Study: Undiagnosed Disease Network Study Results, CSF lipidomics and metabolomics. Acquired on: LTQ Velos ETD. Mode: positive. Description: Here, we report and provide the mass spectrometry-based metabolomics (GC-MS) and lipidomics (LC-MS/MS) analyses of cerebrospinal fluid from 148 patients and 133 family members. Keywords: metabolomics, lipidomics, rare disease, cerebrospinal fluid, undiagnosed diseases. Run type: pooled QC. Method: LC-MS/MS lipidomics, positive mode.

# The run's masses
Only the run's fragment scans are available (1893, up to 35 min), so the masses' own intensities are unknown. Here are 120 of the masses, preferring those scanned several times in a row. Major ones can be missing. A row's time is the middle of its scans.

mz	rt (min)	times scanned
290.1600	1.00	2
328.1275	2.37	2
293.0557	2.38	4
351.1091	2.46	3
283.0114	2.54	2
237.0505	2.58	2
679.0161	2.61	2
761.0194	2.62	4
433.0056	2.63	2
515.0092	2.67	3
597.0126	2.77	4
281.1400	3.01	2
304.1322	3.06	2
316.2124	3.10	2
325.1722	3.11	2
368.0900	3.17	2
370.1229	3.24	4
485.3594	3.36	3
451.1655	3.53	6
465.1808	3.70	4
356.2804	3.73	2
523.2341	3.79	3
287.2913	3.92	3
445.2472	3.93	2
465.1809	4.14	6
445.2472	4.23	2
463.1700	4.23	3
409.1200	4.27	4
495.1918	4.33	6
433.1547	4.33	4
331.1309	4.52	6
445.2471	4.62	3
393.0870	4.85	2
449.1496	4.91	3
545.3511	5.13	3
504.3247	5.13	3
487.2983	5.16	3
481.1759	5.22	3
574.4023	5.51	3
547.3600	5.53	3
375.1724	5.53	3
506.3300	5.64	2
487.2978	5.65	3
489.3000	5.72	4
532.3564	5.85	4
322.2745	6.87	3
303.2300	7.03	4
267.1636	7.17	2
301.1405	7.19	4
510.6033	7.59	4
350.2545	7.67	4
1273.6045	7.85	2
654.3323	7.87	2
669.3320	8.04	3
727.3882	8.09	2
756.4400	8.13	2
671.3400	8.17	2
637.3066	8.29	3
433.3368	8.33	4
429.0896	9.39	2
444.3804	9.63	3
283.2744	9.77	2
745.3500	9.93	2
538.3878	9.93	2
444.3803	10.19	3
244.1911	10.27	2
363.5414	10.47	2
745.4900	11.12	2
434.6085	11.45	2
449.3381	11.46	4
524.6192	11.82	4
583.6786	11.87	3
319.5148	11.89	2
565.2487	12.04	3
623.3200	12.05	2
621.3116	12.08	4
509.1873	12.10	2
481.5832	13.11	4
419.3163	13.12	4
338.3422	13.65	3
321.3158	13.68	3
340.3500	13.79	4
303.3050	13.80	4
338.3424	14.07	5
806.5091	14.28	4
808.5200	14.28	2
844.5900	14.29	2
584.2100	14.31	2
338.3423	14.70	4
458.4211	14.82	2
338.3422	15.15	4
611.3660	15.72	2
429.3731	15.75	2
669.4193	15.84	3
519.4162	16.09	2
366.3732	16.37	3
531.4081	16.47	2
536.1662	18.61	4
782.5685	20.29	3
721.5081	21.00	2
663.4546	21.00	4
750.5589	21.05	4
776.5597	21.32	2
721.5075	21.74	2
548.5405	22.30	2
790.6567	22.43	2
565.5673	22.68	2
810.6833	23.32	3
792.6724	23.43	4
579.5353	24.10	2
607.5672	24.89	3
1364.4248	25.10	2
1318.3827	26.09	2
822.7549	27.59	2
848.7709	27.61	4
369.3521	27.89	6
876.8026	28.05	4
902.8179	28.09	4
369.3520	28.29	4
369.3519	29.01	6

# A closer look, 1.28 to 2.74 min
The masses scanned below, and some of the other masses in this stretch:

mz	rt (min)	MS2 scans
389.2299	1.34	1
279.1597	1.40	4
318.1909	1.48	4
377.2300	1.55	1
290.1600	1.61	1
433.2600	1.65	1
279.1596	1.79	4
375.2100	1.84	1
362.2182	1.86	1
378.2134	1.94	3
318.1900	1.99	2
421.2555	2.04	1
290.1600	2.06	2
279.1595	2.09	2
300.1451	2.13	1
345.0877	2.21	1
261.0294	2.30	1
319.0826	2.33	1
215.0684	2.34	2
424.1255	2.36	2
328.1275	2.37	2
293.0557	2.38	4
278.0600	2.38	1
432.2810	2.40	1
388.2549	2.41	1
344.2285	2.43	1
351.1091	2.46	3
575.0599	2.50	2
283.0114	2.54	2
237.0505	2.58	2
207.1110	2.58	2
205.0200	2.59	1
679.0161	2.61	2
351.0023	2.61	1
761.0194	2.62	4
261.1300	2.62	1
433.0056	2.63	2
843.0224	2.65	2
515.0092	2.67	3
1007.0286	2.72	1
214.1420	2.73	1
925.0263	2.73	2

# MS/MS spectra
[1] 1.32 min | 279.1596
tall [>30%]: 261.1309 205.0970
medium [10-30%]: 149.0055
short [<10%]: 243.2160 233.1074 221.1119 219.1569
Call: Tentative composition C16H23O4+. A better scan would help confirm this. Some main peaks are unassigned, so the spectrum may be mixed.

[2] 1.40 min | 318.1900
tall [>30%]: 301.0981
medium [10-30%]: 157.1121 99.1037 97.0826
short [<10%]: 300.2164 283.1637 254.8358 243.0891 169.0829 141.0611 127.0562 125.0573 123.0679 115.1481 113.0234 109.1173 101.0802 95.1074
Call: The ion is C15H28NO6+. A better scan would help confirm this. Some main peaks are unassigned, so the spectrum may be mixed.

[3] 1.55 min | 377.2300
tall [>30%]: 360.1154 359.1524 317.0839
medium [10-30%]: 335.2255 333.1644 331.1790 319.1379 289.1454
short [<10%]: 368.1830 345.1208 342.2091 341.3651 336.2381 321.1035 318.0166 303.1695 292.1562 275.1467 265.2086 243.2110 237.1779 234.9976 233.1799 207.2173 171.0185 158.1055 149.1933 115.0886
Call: Tentative composition C20H34NaO5+. A better scan would help confirm this. Some main peaks are unassigned, so the spectrum may be mixed.

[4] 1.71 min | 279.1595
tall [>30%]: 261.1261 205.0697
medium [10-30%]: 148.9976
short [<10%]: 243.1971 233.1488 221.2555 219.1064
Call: The ion is C16H23O4+. A better scan would help confirm this. Some main peaks are unassigned, so the spectrum may be mixed.

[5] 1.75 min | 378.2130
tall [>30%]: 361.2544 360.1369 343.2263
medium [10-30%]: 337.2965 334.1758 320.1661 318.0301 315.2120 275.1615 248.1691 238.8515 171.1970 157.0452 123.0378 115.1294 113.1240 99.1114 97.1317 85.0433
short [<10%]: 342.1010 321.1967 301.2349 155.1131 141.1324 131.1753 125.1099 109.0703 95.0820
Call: Tentative composition C18H28N5O4+. A better scan would help confirm this. Some main peaks are unassigned, so the spectrum may be mixed.

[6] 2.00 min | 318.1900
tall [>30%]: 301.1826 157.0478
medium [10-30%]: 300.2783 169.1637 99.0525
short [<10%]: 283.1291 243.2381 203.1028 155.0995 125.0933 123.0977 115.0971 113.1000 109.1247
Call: The ion is C15H28NO6+. A better scan would help confirm this. Some main peaks are unassigned, so the spectrum may be mixed.

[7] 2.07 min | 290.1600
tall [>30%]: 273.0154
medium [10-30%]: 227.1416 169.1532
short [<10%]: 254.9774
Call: The ion is C13H24NO6+. A better scan would help confirm this. Some main peaks are unassigned, so the spectrum may be mixed.

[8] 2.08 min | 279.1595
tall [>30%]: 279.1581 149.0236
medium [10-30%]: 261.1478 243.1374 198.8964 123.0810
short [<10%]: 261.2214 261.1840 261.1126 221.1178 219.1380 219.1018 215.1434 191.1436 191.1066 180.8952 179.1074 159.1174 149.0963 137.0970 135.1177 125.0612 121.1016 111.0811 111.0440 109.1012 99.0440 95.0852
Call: Ion C16H23O4+, likely [M+H]+ of C16H22O4; structure open. Likely class: Benzene and substituted derivatives.
Ranked candidates for C16H22O4 [M+H]+:
  Dibutyl phthalate, CCCCOC(=O)c1ccccc1C(=O)OCCCC 0.17
  Octyl hydrogen phthalate, CCCCCCCCOC(=O)c1ccccc1C(=O)O 0.08
  MEHP, CCCCC(CC)COC(=O)c1ccccc1C(=O)O 0.07
  Diisobutyl phthalate, CC(C)COC(=O)c1ccccc1C(=O)OCC(C)C 0.05
  none of these 0.63
Peak formulas, by exact mass:
  95.0852 = C7H11+ (loss of C9H12O4)
  99.0440 = C5H7O2+ (loss of C11H16O2)
  109.1012 = C8H13+ (loss of C8H10O4)
  111.0440 = C6H7O2+ (loss of C10H16O2)
  111.0811 = C7H11O+ (loss of C9H12O3)
  121.1016 = C9H13+ (loss of C7H10O4)
  123.0810 = C8H11O+ (loss of C8H12O3)
  135.1177 = C10H15+ (loss of C6H8O4)
  137.0970 = C9H13O+ (loss of C7H10O3)
  149.0236 = C8H5O3+ (loss of C8H18O)
  149.0963 = C10H13O+ (loss of C6H10O3)
  159.1174 = C12H15+ (loss of C4H8O4)
  179.1074 = C11H15O2+ (loss of C5H8O2)
  191.1066 = C12H15O2+ (loss of C4H8O2)
  191.1436 = C13H19O+ (loss of C3H4O3)
  215.1434 = C15H19O+ (loss of CH2O2 + H2O)
  219.1018 = C13H15O3+ (loss of C3H8O)
  219.1380 = C14H19O2+ (loss of C2H4O2)
  221.1178 = C13H17O3+ (loss of C3H6O)
  279.1581 = C16H23O4+ precursor

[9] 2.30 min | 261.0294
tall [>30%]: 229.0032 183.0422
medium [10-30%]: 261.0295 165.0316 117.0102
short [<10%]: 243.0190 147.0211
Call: Reads as metal adduct ion.

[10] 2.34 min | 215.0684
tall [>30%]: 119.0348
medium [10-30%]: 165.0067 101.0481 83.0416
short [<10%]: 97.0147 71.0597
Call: Tentative composition C11H12NaO3+. A better scan would help confirm this. Some main peaks are unassigned, so the spectrum may be mixed.

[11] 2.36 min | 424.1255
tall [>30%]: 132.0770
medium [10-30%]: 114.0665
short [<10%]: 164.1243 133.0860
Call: Fragments with one fitting formula: 133.0860 C6H13O3+, 114.0665 C4H8N3O+.

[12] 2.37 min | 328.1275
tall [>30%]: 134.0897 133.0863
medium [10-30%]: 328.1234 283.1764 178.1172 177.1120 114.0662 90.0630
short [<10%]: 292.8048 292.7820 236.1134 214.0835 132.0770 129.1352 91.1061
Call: Fragments with one fitting formula: 133.0863 C6H13O3+, 114.0662 C4H8N3O+.

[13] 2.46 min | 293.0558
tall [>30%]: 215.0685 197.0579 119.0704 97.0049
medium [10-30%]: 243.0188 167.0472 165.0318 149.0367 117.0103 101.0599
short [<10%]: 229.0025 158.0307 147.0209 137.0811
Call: Tentative formulas, best first: C7H19O8P2+, score 0.13. Fragments with one fitting formula: 119.0704 C5H11O3+, 101.0599 C5H9O2+.

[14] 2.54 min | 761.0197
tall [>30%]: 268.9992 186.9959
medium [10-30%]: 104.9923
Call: Probably not a sample metabolite as such: salt cluster ion, C18H27O18Na10+.

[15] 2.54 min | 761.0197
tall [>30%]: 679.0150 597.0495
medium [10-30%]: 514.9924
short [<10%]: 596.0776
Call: Probably not a sample metabolite as such: salt cluster ion, C18H27O18Na10+. A better scan would help confirm this.

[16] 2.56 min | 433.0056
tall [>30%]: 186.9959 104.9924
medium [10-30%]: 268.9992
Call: Probably not a sample metabolite as such: salt cluster ion, C10H15O10Na6+.

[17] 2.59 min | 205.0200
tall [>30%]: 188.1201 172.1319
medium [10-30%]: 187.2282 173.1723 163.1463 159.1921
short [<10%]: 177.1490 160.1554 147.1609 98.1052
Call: Unassigned.

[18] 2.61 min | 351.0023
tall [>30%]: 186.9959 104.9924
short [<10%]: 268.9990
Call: Probably not a sample metabolite as such: salt cluster ion, C8H12O8Na5+.

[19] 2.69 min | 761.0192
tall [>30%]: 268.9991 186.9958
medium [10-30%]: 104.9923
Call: Probably not a sample metabolite as such: salt cluster ion, C18H27O18Na10+.

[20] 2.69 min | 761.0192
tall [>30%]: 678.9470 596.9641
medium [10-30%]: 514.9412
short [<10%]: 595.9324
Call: Probably not a sample metabolite as such: salt cluster ion, C18H27O18Na10+. A better scan would help confirm this.

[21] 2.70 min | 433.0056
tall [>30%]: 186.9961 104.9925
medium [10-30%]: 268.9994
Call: Probably not a sample metabolite as such: salt cluster ion, C10H15O10Na6+.

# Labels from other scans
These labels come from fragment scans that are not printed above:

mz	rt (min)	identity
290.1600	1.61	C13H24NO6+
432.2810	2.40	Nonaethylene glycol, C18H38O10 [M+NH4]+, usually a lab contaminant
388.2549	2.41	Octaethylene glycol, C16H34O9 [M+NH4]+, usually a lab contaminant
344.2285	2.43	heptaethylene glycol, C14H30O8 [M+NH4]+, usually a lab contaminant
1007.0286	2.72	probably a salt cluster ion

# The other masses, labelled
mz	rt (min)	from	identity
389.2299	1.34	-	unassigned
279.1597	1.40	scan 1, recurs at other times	tentatively C16H23O4+ (the spectrum may be mixed) (perhaps background, or a peak's tail)
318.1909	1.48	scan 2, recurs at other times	probably C15H28NO6+ (the spectrum may be mixed) (perhaps background, or a peak's tail)
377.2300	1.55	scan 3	tentatively C20H34NaO5+ (the spectrum may be mixed)
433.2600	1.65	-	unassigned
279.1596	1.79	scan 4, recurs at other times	probably C16H23O4+ (the spectrum may be mixed) (perhaps background, or a peak's tail)
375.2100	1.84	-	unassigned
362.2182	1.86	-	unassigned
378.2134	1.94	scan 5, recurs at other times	tentatively C18H28N5O4+ (the spectrum may be mixed) (perhaps background, or a peak's tail)
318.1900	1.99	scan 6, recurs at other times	probably C15H28NO6+ (the spectrum may be mixed) (perhaps background, or a peak's tail)
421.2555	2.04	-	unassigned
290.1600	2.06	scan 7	probably C13H24NO6+ (the spectrum may be mixed)
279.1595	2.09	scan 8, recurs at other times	probably C16H22O4 [M+H]+ (perhaps background, or a peak's tail)
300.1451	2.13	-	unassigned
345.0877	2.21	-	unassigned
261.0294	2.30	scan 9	probably a metal adduct ion
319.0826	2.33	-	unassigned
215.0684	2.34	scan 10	tentatively C11H12NaO3+ (the spectrum may be mixed)
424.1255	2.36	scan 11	unassigned
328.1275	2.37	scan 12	unassigned
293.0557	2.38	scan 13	unassigned
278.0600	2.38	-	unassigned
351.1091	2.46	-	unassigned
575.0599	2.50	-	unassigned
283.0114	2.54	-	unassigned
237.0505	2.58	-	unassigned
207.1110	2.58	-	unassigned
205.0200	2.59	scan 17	unassigned
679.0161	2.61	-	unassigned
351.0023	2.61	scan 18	probably a salt cluster ion
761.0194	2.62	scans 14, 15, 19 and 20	probably a salt cluster ion
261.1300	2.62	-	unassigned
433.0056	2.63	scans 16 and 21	probably a salt cluster ion
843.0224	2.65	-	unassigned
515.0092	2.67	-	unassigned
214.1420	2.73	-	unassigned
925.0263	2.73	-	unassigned